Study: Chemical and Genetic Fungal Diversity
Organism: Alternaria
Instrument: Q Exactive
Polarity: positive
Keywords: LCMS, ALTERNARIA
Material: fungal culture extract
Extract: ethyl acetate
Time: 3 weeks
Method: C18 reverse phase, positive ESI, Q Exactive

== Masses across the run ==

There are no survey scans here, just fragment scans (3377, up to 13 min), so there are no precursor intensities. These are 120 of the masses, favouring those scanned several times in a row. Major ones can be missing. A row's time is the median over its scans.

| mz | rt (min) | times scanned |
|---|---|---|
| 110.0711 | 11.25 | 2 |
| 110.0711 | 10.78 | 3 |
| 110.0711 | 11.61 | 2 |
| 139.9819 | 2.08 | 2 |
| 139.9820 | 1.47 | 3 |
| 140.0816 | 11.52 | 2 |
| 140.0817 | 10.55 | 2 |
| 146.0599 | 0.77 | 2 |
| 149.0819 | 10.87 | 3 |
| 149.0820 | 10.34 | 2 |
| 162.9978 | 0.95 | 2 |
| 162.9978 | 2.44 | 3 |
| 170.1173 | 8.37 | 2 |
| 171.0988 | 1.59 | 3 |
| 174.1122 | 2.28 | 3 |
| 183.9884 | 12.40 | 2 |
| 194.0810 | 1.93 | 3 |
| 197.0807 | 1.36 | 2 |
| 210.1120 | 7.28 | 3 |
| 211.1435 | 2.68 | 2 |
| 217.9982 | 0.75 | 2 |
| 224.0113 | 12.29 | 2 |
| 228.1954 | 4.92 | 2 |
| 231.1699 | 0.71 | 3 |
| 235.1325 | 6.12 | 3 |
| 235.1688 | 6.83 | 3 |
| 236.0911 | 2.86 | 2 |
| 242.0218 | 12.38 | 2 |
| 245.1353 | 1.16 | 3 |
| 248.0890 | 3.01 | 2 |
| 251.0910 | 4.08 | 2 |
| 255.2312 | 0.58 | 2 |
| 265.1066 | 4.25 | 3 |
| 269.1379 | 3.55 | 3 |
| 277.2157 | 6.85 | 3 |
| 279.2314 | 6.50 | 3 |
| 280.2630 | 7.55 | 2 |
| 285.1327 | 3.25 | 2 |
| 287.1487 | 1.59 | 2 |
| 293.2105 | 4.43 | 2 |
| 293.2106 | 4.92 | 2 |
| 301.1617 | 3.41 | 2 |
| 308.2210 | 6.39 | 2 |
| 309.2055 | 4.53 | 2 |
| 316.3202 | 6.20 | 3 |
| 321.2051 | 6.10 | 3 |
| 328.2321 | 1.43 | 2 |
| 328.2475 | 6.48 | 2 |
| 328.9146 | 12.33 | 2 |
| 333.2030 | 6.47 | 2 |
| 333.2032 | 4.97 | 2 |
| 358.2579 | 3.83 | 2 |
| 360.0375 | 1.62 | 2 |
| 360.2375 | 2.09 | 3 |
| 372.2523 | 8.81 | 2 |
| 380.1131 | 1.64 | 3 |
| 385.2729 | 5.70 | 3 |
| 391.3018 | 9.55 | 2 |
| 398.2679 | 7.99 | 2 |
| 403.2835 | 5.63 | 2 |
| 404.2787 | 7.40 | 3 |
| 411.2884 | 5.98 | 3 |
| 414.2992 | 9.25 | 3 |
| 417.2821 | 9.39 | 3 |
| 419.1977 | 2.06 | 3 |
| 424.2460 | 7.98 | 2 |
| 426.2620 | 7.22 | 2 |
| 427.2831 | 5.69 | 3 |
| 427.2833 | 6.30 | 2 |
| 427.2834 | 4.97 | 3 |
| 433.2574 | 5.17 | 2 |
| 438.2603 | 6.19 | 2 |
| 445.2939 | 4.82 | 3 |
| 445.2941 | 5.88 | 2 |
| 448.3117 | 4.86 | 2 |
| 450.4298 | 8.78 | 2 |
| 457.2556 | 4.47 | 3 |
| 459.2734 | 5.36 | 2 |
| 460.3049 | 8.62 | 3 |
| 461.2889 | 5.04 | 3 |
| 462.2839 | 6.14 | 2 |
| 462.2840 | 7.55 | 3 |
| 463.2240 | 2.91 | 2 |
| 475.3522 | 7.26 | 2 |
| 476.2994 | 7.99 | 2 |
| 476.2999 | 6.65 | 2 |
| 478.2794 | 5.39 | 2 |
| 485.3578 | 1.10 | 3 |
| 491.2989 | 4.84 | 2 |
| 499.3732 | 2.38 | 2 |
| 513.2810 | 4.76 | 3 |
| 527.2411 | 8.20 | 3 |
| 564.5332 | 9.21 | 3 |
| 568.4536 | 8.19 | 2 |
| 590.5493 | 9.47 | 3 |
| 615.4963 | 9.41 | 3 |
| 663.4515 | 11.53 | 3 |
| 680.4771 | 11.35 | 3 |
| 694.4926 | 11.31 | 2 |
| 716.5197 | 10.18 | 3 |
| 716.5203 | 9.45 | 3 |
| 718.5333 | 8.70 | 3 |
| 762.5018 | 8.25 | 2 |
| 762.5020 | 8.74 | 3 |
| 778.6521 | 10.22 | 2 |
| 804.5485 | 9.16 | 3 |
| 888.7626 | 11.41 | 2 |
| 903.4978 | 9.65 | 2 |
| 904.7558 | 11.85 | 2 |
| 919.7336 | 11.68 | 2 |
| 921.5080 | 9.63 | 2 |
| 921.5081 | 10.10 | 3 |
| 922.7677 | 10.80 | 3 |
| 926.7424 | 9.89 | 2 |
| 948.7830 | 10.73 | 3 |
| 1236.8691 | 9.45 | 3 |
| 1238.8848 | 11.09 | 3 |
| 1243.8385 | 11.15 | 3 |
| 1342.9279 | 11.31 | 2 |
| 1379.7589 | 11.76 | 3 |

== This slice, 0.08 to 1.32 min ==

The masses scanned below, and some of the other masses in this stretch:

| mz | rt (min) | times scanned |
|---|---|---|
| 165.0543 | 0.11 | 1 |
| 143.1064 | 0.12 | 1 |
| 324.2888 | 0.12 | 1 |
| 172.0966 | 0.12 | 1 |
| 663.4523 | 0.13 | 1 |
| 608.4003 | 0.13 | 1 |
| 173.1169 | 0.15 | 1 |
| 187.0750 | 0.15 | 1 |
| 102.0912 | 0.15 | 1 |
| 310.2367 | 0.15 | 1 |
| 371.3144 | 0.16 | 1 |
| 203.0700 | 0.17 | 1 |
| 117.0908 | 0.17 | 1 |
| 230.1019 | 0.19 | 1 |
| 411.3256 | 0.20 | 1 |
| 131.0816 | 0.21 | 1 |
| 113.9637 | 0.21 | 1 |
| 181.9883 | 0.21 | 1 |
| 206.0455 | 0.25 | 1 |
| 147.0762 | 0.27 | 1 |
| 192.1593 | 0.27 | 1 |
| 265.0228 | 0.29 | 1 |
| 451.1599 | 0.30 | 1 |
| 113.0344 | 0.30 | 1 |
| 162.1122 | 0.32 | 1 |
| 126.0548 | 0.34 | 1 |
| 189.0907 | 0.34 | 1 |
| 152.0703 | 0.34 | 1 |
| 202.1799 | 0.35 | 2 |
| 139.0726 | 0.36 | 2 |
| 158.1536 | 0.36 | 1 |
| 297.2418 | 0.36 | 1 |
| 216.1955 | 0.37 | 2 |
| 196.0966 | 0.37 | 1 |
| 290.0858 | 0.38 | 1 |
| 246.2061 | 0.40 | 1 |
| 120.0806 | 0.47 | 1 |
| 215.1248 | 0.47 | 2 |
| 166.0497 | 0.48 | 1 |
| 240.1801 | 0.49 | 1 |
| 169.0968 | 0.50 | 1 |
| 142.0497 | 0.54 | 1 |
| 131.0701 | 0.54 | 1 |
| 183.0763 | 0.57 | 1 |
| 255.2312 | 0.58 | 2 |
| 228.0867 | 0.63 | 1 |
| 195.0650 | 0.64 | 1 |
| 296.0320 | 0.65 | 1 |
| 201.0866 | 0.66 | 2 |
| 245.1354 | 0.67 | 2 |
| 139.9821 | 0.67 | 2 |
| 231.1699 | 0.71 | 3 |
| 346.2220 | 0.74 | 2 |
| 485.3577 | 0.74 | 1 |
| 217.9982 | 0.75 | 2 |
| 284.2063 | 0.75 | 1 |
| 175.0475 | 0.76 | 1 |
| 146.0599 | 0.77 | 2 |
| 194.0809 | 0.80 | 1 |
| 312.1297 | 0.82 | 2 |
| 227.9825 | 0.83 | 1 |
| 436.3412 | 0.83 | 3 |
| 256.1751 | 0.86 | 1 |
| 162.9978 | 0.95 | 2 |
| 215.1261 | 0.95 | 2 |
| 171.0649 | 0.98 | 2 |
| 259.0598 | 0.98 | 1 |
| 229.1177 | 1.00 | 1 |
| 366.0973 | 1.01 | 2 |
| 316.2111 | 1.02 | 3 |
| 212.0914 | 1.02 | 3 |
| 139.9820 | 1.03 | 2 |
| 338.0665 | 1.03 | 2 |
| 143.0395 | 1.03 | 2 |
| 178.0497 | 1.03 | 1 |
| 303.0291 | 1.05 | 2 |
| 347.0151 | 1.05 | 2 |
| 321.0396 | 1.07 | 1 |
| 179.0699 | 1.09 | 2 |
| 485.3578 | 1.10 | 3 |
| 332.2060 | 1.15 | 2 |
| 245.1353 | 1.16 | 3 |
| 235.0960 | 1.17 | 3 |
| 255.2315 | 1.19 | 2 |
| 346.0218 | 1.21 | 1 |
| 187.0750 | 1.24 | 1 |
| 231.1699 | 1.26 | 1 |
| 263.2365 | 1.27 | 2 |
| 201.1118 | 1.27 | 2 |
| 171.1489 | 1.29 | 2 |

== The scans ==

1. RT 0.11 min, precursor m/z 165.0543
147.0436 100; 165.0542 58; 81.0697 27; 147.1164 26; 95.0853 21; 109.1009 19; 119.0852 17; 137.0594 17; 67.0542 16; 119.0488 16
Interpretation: Ion formula C9H9O3+; adduct and structure open. Estimated probability 1.00.
Assigned peaks: 67.0542 C5H7+ (C4H2O3 lost) | 81.0697 C6H9+ (C3O3 lost) | 119.0488 C8H7O+ (CH2O2 lost) | 137.0594 C8H9O2+ (CO lost) | 147.0436 C9H7O2+ (H2O lost) | 165.0542 C9H9O3+ (precursor)

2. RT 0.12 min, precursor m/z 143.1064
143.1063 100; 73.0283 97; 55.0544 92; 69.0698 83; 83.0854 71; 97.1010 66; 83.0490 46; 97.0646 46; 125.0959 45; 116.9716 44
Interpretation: Precursor ion composition C8H15O2+; no structure assigned.
Assigned peaks: 55.0544 C4H7+ (C4H8O2 lost) | 69.0698 C5H9+ (C3H6O2 lost) | 73.0283 C3H5O2+ (C5H10 lost) | 83.0490 C5H7O+ (C3H8O lost) | 83.0854 C6H11+ (C2H4O2 lost) | 97.0646 C6H9O+ (C2H6O lost) | 97.1010 C7H13+ (CH2O2 lost) | 125.0959 C8H13O+ (H2O lost) | 143.1063 C8H15O2+ (precursor)

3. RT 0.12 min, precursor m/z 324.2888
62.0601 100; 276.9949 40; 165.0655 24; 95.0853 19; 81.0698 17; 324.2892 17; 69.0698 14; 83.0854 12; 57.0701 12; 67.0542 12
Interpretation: N-acylethanolamine; NAE 18:2; C20H37NO2; [M+H]+.
Assigned peaks: 57.0701 C4H9+ | 62.0601 C2H8NO+ | 67.0542 C5H7+ | 69.0698 C5H9+ | 81.0698 C6H9+ | 83.0854 C6H11+ | 95.0853 C7H11+ | 324.2892 C20H38NO2+ (precursor)

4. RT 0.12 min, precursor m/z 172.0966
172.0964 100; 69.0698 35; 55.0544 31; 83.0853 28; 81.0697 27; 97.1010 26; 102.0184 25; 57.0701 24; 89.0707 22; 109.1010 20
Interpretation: Ion formula C8H14NO3+; adduct and structure open. Estimated probability 0.99.
Assigned peaks: 55.0544 C4H7+ (C4H7NO3 lost) | 57.0701 C4H9+ (C4H5NO3 lost) | 69.0698 C5H9+ (C3H5NO3 lost) | 81.0697 C6H9+ (C2H5NO3 lost) | 83.0853 C6H11+ (C2H3NO3 lost) | 97.1010 C7H13+ (CHNO3 lost) | 102.0184 C3H4NO3+ (C5H10 lost) | 172.0964 C8H14NO3+ (precursor)

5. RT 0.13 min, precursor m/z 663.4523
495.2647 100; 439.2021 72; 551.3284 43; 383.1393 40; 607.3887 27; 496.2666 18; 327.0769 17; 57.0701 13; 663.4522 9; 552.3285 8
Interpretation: Putatively Tris(2,4-di-tert-butylphenyl)phosphate (C42H63O4P, [M+H]+): CC(C)(C)c1ccc(OP(=O)(Oc2ccc(C(C)(C)C)cc2C(C)(C)C)Oc2ccc(C(C)(C)C)cc2C(C)(C)C)c(C(C)(C)C)c1. Belongs to Organic phosphoric acids and derivatives.
Assigned peaks: 327.0769 C18H16O4P+ | 383.1393 C22H24O4P+ | 439.2021 C26H32O4P+ | 495.2647 C30H40O4P+ (C12H24 lost) | 551.3284 C34H48O4P+ (C8H16 lost) | 607.3887 C38H56O4P+ (C4H8 lost) | 663.4522 C42H64O4P+ (precursor)

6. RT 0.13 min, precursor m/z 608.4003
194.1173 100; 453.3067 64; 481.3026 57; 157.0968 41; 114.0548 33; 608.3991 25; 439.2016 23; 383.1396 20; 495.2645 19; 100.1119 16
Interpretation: Ion C31H54N5O7+, likely [M+H]+ of C31H53N5O7; structure open. Estimated probability 0.97. Likely class: Peptidomimetics.
Ranked candidates for C31H53N5O7 [M+H]+: CCC(C)C1NC(=O)C2CCCN2C(=O)C(C(C)CC)OC(=O)CCNC(=O)C(C)N(C)C(=O)C(C(C)CC)N(C)C1=O: 0.07 | CCC(C)C1N=C(O)C2CCCN2C(=O)C(CC(C)C)OC(=O)CCN=C(O)C(C)N(C)C(=O)C(C(C)CC)N(C)C1=O: 0.06 | not listed: 0.87
Assigned peaks: 100.1119 C6H14N+ | 114.0548 C5H8NO2+ | 157.0968 C7H13N2O2+ | 194.1173 C11H16NO2+ | 453.3067 C23H41N4O5+ (C8H13NO2 lost) | 608.3991 C31H54N5O7+ (precursor)

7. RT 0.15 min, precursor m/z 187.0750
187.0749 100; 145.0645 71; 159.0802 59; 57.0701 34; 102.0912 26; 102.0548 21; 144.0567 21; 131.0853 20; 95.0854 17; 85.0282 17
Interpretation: Ion formula C12H11O2+; adduct and structure open. Estimated probability 0.99.
Assigned peaks: 85.0282 C4H5O2+ (C8H6 lost) | 131.0853 C10H11+ (C2O2 lost) | 144.0567 C10H8O+• | 145.0645 C10H9O+ (C2H2O lost) | 159.0802 C11H11O+ (CO lost) | 187.0749 C12H11O2+ (precursor)

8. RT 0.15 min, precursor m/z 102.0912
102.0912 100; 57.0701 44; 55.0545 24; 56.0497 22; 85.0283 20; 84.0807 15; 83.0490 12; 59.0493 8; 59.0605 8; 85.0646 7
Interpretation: Ion formula C5H12NO+; adduct and structure open. Estimated probability 1.00.
Assigned peaks: 55.0545 C4H7+ (CH5NO lost) | 56.0497 C3H6N+ (C2H6O lost) | 57.0701 C4H9+ (CH3NO lost) | 59.0493 C3H7O+ (C2H5N lost) | 84.0807 C5H10N+ (H2O lost) | 85.0646 C5H9O+ (NH3 lost) | 102.0912 C5H12NO+ (precursor)

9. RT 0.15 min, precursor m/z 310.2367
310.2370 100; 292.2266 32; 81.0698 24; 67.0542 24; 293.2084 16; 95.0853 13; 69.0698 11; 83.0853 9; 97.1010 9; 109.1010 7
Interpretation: Ion formula C18H32NO3+; adduct and structure open. Estimated probability 1.00.
Assigned peaks: 67.0542 C5H7+ | 69.0698 C5H9+ | 81.0698 C6H9+ | 83.0853 C6H11+ | 95.0853 C7H11+ | 97.1010 C7H13+ | 109.1010 C8H13+ | 292.2266 C18H30NO2+ (H2O lost) | 310.2370 C18H32NO3+ (precursor)

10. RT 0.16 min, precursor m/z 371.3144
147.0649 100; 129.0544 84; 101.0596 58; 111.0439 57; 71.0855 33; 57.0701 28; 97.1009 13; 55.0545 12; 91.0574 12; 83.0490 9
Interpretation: Level 3: C22H42O4 | [M+H]+ | Di(2-ethylhexyl) adipate or isomer | CCCCC(CC)COC(=O)CCCCC(=O)OCC(CC)CCCC. Belongs to Lipids and lipid-like molecules / Fatty Acyls.
Assigned peaks: 55.0545 C4H7+ | 57.0701 C4H9+ | 71.0855 C5H11+ | 83.0490 C5H7O+ | 101.0596 C5H9O2+ | 111.0439 C6H7O2+ | 129.0544 C6H9O3+ | 147.0649 C6H11O4+

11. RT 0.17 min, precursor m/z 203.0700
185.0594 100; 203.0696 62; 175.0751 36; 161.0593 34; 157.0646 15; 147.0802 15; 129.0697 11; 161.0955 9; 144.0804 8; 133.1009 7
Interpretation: Ion formula C12H11O3+; adduct and structure open. Estimated probability 1.00.
Assigned peaks: 129.0697 C10H9+ (C2H2O3 lost) | 147.0802 C10H11O+ (C2O2 lost) | 157.0646 C11H9O+ (CH2O2 lost) | 161.0593 C10H9O2+ (C2H2O lost) | 175.0751 C11H11O2+ (CO lost) | 185.0594 C12H9O2+ (H2O lost) | 203.0696 C12H11O3+ (precursor)

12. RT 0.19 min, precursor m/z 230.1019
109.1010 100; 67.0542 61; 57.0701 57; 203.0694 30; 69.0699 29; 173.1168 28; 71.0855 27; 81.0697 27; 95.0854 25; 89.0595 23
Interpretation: Ion formula C10H16NO5+; adduct and structure open. Estimated probability 0.97.
Assigned peaks: 57.0701 C4H9+ (C6H7NO5 lost) | 67.0542 C5H7+ (C5H9NO5 lost) | 69.0699 C5H9+ (C5H7NO5 lost) | 71.0855 C5H11+ (C5H5NO5 lost) | 81.0697 C6H9+ (C4H7NO5 lost) | 89.0595 C4H9O2+ (C6H7NO3 lost) | 95.0854 C7H11+ (C3H5NO5 lost) | 109.1010 C8H13+ (C2H3NO5 lost)

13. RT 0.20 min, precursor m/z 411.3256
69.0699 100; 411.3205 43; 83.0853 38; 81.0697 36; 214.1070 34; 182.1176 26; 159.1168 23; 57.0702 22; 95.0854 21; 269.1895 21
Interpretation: Ion formula C28H43O2+; adduct and structure open. Estimated probability 0.93. Likely class: Steroids and steroid derivatives.
Assigned peaks: 57.0702 C4H9+ | 69.0699 C5H9+ | 81.0697 C6H9+ | 83.0853 C6H11+ | 95.0854 C7H11+ | 159.1168 C12H15+ | 269.1895 C19H25O+ (C9H18O lost) | 411.3205 C28H43O2+ (precursor)

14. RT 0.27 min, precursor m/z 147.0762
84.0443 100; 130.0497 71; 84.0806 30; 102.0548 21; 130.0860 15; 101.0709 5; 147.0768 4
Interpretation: Glutamine, C5H10N2O3, [M+H]+, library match (level 2). SMILES OC(=O)C(N)CCC(=N)O. Class: Organic acids and derivatives / Carboxylic acids and derivatives.
Assigned peaks: 84.0443 C4H6NO+ (CH5NO2 lost) | 101.0709 C4H9N2O+ (CH2O2 lost) | 102.0548 C4H8NO2+ (CH3NO lost) | 130.0497 C5H8NO3+ (NH3 lost) | 147.0768 C5H11N2O3+ (precursor)

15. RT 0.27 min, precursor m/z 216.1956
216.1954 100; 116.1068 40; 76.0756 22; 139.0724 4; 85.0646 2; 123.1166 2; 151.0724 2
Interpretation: Ion C12H26NO2+, likely [M+H]+ of C12H25NO2; structure open. Estimated probability 0.99.
Assigned peaks: 76.0756 C3H10NO+ (C9H16O lost) | 85.0646 C5H9O+ (C7H17NO lost) | 116.1068 C6H14NO+ (C6H12O lost) | 123.1166 C9H15+ | 216.1954 C12H26NO2+ (precursor)

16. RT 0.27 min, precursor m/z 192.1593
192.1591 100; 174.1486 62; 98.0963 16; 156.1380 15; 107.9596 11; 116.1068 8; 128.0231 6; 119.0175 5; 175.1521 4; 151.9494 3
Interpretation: Ion C9H22NO3+, likely [M+H]+ of C9H21NO3; structure open. Estimated probability 0.99.
Ranked candidates for C9H21NO3 [M+H]+: Triisopropanolamine, CC(O)CN(CC(C)O)CC(C)O: 0.41 | 1-[2-hydroxypropan-2-yl(1-hydroxypropyl)amino]propan-1-ol, CCC(O)N(C(O)CC)C(C)(C)O: 0.05 | not listed: 0.54
Assigned peaks: 98.0963 C6H12N+ | 116.1068 C6H14NO+ (C3H8O2 lost) | 156.1380 C9H18NO+ (2 H2O lost) | 174.1486 C9H20NO2+ (H2O lost) | 192.1591 C9H22NO3+ (precursor)

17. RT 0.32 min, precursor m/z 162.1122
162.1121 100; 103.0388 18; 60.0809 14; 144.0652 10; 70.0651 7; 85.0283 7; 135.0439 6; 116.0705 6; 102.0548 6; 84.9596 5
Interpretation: Ion formula C7H16NO3+; adduct and structure open. Estimated probability 0.99. Likely class: Organonitrogen compounds.
Assigned peaks: 60.0809 C3H10N+ (C4H6O3 lost) | 70.0651 C4H8N+ (C3H8O3 lost) | 85.0283 C4H5O2+ | 102.0548 C4H8NO2+ (C3H8O lost) | 103.0388 C4H7O3+ (C3H9N lost) | 116.0705 C5H10NO2+ (C2H6O lost) | 162.1121 C7H16NO3+ (precursor)

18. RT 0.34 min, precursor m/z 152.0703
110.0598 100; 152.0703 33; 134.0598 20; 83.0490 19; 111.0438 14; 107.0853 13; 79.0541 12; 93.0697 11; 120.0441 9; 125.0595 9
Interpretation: Ion formula C8H10NO2+; adduct and structure open. Estimated probability 1.00.
Assigned peaks: 79.0541 C6H7+ (C2H3NO2 lost) | 83.0490 C5H7O+ (C3H3NO lost) | 93.0697 C7H9+ (CHNO2 lost) | 110.0598 C6H8NO+ (C2H2O lost) | 111.0438 C6H7O2+ (C2H3N lost) | 120.0441 C7H6NO+ (CH4O lost) | 125.0595 C7H9O2+ (HCN lost) | 134.0598 C8H8NO+ (H2O lost) | 152.0703 C8H10NO2+ (precursor)

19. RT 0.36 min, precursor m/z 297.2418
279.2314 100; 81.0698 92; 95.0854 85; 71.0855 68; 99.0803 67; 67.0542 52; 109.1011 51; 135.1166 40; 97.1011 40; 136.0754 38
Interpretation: Ion formula C18H33O3+; adduct and structure open. Estimated probability 1.00.
Assigned peaks: 67.0542 C5H7+ | 71.0855 C5H11+ | 81.0698 C6H9+ | 95.0854 C7H11+ | 97.1011 C7H13+ | 99.0803 C6H11O+ (C12H22O2 lost) | 109.1011 C8H13+ (C10H20O3 lost) | 135.1166 C10H15+ (C8H18O3 lost) | 279.2314 C18H31O2+ (H2O lost)

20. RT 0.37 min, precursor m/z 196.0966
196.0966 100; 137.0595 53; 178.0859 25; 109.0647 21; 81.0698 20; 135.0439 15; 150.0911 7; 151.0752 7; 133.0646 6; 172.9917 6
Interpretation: Ion formula C10H14NO3+; adduct and structure open. Estimated probability 1.00.
Assigned peaks: 81.0698 C6H9+ (C4H5NO3 lost) | 109.0647 C7H9O+ (C3H5NO2 lost) | 133.0646 C9H9O+ (CH5NO2 lost) | 135.0439 C8H7O2+ (C2H7NO lost) | 137.0595 C8H9O2+ (C2H5NO lost) | 150.0911 C9H12NO+ (CH2O2 lost) | 151.0752 C9H11O2+ (CH3NO lost) | 178.0859 C10H12NO2+ (H2O lost) | 196.0966 C10H14NO3+ (precursor)

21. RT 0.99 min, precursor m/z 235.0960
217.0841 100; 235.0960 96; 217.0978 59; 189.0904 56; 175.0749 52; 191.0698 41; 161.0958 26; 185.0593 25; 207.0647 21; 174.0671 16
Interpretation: Losses from the precursor: C2H4 to 207.0647, CH2O2 to 189.0904, C2H4O2 to 175.0749, C2H2O3 to 161.0958.

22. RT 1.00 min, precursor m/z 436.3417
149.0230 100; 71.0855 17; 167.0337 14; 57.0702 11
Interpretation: Ion C26H46NO4+, likely [M+NH4]+ of C26H42O4; structure open. Estimated probability 0.92. Likely class: Benzene and substituted derivatives.
Ranked candidates for C26H42O4 [M+NH4]+: Dinonyl phthalate, CCCCCCCCCOC(=O)c1ccccc1C(=O)OCCCCCCCCC: 0.11 | Octyl decyl phthalate, CCCCCCCCCCOC(=O)c1ccccc1C(=O)OCCCCCCCC: 0.05 | 1-O-heptyl 2-O-undecyl benzene-1,2-dicarboxylate, CCCCCCCCCCCOC(=O)c1ccccc1C(=O)OCCCCCCC: 0.04 | bis(2-ethylheptyl) benzene-1,2-dicarboxylate, CCCCCC(CC)COC(=O)c1ccccc1C(=O)OCC(CC)CCCCC: 0.03 | not listed: 0.77
Assigned peaks: 57.0702 C4H9+ | 71.0855 C5H11+ | 149.0230 C8H5O3+ | 167.0337 C8H7O4+

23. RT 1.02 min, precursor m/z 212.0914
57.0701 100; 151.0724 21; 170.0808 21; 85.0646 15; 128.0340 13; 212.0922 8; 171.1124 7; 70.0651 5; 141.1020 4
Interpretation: Ion C10H14NO4+, likely [M+H]+ of C10H13NO4; structure open. Estimated probability 0.85.
Assigned peaks: 57.0701 C4H9+ (C6H5NO4 lost) | 70.0651 C4H8N+ (C6H6O4 lost) | 85.0646 C5H9O+ (C5H5NO3 lost) | 128.0340 C5H6NO3+ (C5H8O lost) | 170.0808 C8H12NO3+ (C2H2O lost) | 212.0922 C10H14NO4+ (precursor)

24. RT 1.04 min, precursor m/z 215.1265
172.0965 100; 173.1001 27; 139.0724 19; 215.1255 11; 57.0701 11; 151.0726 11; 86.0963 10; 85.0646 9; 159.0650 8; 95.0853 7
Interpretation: Best ion formula, uncertain: C11H19O4+. This scan alone may not settle the call. Some main peaks are unassigned, so the spectrum may be mixed.

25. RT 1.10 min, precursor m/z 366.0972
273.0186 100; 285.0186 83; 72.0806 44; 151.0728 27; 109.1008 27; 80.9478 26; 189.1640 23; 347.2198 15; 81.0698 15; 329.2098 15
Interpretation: Small ions: 109.1008 C8H13+, 81.0698 C6H9+, 72.0806 C4H10N+. Tentative formulas, best first: C15H21NNaO6S+ 0.14.

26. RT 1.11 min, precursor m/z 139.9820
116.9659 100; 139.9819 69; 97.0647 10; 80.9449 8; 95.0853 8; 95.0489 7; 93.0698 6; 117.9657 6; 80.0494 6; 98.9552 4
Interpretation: Unknown.

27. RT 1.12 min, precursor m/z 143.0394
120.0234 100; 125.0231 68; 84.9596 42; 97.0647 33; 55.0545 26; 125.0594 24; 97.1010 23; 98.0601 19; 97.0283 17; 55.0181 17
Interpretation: Small ions: 98.0601 C5H8NO+, 97.0647 C6H9O+.

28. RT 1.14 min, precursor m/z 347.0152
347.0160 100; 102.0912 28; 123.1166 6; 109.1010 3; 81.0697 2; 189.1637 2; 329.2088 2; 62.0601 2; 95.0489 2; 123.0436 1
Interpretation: Small ions: 123.1166 C9H15+, 109.1010 C8H13+, 102.0912 C5H12NO+, 95.0489 C6H7O+, 81.0697 C6H9+, 62.0601 C2H8NO+.

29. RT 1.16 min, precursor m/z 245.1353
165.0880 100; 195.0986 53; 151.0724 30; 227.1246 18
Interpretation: Best ion formula, uncertain: C8H17N6O3+. Estimated probability 0.70.
Assigned peaks: 165.0880 C6H9N6+ | 195.0986 C7H11N6O+ | 227.1246 C8H15N6O2+ (H2O lost)

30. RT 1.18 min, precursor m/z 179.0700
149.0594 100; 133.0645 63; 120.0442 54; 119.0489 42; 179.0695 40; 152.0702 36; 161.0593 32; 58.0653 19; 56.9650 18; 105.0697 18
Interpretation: Ion C10H11O3+, likely [M+H]+ of C10H10O3; structure open. Estimated probability 0.86.
Assigned peaks: 105.0697 C8H9+ (C2H2O3 lost) | 119.0489 C8H7O+ (C2H4O2 lost) | 133.0645 C9H9O+ (CH2O2 lost) | 149.0594 C9H9O2+ (CH2O lost) | 161.0593 C10H9O2+ (H2O lost) | 179.0695 C10H11O3+ (precursor)

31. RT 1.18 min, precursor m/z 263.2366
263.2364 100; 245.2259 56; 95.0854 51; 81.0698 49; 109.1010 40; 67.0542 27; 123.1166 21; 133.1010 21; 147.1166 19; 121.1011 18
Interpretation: Ion formula C18H31O+; adduct and structure open. Estimated probability 1.00. Likely class: Fatty Acyls.
Assigned peaks: 67.0542 C5H7+ (C13H24O lost) | 81.0698 C6H9+ (C12H22O lost) | 95.0854 C7H11+ (C11H20O lost) | 109.1010 C8H13+ (C10H18O lost) | 123.1166 C9H15+ (C9H16O lost) | 133.1010 C10H13+ (C8H18O lost) | 147.1166 C11H15+ (C7H16O lost) | 245.2259 C18H29+ (H2O lost) | 263.2364 C18H31O+ (precursor)

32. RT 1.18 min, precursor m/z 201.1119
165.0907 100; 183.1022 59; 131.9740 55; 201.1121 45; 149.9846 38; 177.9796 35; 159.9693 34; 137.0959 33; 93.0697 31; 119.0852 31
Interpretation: Ion C10H17O4+, likely [M+H]+ of C10H16O4; structure open. Estimated probability 0.89.
Assigned peaks: 93.0697 C7H9+ (C3H8O4 lost) | 119.0852 C9H11+ | 137.0959 C9H13O+ (CH2O2 + H2O lost) | 165.0907 C10H13O2+ (2 H2O lost) | 183.1022 C10H15O3+ (H2O lost) | 201.1121 C10H17O4+ (precursor)

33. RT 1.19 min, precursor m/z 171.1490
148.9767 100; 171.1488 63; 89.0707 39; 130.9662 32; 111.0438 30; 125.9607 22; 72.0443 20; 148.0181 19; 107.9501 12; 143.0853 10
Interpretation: Ion formula C9H19N2O+; adduct and structure open. This scan alone may not settle the call. Some main peaks are unassigned, so the spectrum may be mixed.

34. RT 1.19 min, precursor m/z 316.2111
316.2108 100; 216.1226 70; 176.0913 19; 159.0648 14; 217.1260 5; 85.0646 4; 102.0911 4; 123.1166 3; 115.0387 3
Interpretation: [M+H]+ of C16H29NO5; best candidate, uncertain: COC(=O)CCC(=O)OCCN1C(C)(C)CC(O)CC1(C)C. Estimated probability 0.66.
Ranked candidates for C16H29NO5 [M+H]+: COC(=O)CCC(=O)OCCN1C(C)(C)CC(O)CC1(C)C: 0.66 | C=C(CC(=O)OC)OOCCN1C(C)(C)CC(O)CC1(C)C: 0.06 | COC(=O)CCC(=O)OCCN1C(C)(C)CCC(O)C1(C)C: 0.03 | not listed: 0.25
Assigned peaks: 85.0646 C5H9O+ | 102.0911 C5H12NO+ | 115.0387 C5H7O3+ | 123.1166 C9H15+ (C7H15NO5 lost) | 159.0648 C7H11O4+ (C9H19NO lost) | 176.0913 C7H14NO4+ (C9H16O lost) | 216.1226 C10H18NO4+ (C6H12O lost) | 316.2108 C16H30NO5+ (precursor)

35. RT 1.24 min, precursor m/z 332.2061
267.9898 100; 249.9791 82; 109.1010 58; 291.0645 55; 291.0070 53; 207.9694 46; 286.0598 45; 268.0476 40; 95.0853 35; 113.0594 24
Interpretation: Ion formula C16H30NO6+; adduct and structure open. This scan alone may not settle the call. Some main peaks are unassigned, so the spectrum may be mixed.

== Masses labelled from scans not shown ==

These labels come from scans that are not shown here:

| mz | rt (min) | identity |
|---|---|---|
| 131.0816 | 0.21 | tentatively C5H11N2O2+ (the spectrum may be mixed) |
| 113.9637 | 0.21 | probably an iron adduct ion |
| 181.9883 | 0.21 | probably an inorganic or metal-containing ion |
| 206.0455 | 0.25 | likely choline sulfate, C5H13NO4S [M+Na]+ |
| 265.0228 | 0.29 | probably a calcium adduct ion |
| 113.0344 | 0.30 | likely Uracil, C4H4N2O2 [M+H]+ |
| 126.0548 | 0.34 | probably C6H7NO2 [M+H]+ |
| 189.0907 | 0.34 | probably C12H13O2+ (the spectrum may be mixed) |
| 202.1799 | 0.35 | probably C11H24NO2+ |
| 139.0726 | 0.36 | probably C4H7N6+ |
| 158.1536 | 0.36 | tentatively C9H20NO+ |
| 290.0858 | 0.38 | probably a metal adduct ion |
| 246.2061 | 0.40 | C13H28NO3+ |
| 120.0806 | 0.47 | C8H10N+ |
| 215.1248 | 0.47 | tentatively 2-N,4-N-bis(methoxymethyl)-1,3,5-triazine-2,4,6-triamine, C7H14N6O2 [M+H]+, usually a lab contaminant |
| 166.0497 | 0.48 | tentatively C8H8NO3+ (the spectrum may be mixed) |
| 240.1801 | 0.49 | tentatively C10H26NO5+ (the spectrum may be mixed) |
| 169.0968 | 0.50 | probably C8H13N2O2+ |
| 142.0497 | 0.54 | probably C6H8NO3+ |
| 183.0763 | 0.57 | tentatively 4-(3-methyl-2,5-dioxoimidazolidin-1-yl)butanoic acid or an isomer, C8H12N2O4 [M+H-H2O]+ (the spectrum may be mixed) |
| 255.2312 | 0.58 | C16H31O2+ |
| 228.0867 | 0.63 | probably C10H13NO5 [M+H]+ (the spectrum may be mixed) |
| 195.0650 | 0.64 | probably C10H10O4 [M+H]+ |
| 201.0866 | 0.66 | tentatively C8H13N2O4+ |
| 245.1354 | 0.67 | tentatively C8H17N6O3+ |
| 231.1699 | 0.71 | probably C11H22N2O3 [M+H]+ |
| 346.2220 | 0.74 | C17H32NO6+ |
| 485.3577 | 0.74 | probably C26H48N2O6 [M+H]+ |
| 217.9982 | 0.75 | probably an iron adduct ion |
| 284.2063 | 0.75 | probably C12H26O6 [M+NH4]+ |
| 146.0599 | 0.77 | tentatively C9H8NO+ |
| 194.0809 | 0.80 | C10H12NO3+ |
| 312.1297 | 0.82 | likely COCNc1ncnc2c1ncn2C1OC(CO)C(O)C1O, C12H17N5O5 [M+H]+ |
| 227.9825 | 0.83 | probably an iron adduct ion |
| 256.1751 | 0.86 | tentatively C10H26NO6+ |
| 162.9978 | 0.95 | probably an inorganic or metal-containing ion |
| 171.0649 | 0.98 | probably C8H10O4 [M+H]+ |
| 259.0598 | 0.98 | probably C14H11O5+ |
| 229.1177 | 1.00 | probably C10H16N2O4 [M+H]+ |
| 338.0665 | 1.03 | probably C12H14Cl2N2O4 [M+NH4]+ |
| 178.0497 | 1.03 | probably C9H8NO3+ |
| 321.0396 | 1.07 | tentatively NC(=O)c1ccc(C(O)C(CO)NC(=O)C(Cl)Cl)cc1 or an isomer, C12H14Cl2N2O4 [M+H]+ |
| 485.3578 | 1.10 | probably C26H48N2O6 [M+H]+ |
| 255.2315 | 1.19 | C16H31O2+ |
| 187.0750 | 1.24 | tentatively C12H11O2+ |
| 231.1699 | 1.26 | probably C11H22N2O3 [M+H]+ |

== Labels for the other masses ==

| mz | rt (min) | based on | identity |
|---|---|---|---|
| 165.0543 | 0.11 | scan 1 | C9H9O3+ |
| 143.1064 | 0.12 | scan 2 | C8H15O2+ |
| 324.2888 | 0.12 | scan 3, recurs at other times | NAE 18:2, C20H37NO2 [M+H]+ (perhaps background, or a peak's tail) |
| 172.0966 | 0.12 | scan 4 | C8H14NO3+ |
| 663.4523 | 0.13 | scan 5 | putatively Tris(2,4-di-tert-butylphenyl)phosphate, C42H63O4P [M+H]+, usually a lab contaminant |
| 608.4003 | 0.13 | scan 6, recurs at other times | probably C31H53N5O7 [M+H]+ (perhaps background, or a peak's tail) |
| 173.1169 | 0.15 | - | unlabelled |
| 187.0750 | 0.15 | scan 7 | C12H11O2+ |
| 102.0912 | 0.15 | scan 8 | C5H12NO+ |
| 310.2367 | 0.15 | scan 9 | C18H32NO3+ |
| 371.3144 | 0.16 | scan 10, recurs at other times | tentatively Di(2-ethylhexyl) adipate or an isomer, C22H42O4 [M+H]+, usually a lab contaminant (perhaps background, or a peak's tail) |
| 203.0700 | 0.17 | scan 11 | C12H11O3+ |
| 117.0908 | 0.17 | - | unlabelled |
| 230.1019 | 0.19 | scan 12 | C10H16NO5+ |
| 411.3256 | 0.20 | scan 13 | C28H43O2+ |
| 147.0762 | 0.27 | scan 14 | putatively Glutamine, C5H10N2O3 [M+H]+ |
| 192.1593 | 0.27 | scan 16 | probably C9H21NO3 [M+H]+ |
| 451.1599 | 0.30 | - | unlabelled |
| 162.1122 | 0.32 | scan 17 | C7H16NO3+ |
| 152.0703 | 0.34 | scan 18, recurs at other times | C8H10NO2+ (perhaps background, or a peak's tail) |
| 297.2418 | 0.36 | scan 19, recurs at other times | C18H33O3+ (perhaps background, or a peak's tail) |
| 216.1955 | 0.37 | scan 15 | probably C12H25NO2 [M+H]+ |
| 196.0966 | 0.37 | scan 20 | C10H14NO3+ |
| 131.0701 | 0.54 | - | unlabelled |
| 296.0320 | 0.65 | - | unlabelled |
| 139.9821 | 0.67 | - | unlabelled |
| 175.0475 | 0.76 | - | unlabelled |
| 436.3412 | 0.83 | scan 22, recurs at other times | probably C26H42O4 [M+NH4]+ (perhaps background, or a peak's tail) |
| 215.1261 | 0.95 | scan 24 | tentatively C11H19O4+ (the spectrum may be mixed) |
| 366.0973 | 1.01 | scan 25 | unlabelled |
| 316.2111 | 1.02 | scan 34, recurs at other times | tentatively COC(=O)CCC(=O)OCCN1C(C)(C)CC(O)CC1(C)C, C16H29NO5 [M+H]+, usually a lab contaminant (perhaps background, or a peak's tail) |
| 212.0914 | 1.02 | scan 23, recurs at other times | probably C10H13NO4 [M+H]+ (perhaps background, or a peak's tail) |
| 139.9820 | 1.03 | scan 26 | unlabelled |
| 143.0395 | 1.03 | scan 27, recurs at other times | unlabelled (perhaps background, or a peak's tail) |
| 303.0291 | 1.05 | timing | probably [M+H-H2O]+ of the molecule that gives 321.0396 (tentatively NC(=O)c1ccc(C(O)C(CO)NC(=O)C(Cl)Cl)cc1 or an isomer) |
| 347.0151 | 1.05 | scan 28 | unlabelled |
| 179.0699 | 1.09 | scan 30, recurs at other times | probably C10H10O3 [M+H]+ (perhaps background, or a peak's tail) |
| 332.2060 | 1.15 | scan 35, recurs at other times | probably C16H30NO6+ (the spectrum may be mixed) (perhaps background, or a peak's tail) |
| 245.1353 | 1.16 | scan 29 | tentatively C8H17N6O3+ |
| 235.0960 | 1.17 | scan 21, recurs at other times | unlabelled (perhaps background, or a peak's tail) |
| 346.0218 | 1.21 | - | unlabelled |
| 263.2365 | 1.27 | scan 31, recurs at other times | C18H31O+ (perhaps background, or a peak's tail) |
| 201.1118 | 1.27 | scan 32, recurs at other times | probably C10H16O4 [M+H]+ (perhaps background, or a peak's tail) |
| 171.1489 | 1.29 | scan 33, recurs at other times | probably C9H19N2O+ (the spectrum may be mixed) (perhaps background, or a peak's tail) |

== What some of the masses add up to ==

- At 1.07 min, 2 masses probably come from one molecule, tentatively NC(=O)c1ccc(C(O)C(CO)NC(=O)C(Cl)Cl)cc1 or an isomer (C12H14Cl2N2O4): 321.0396 [M+H]+ and 303.0291 [M+H-H2O]+.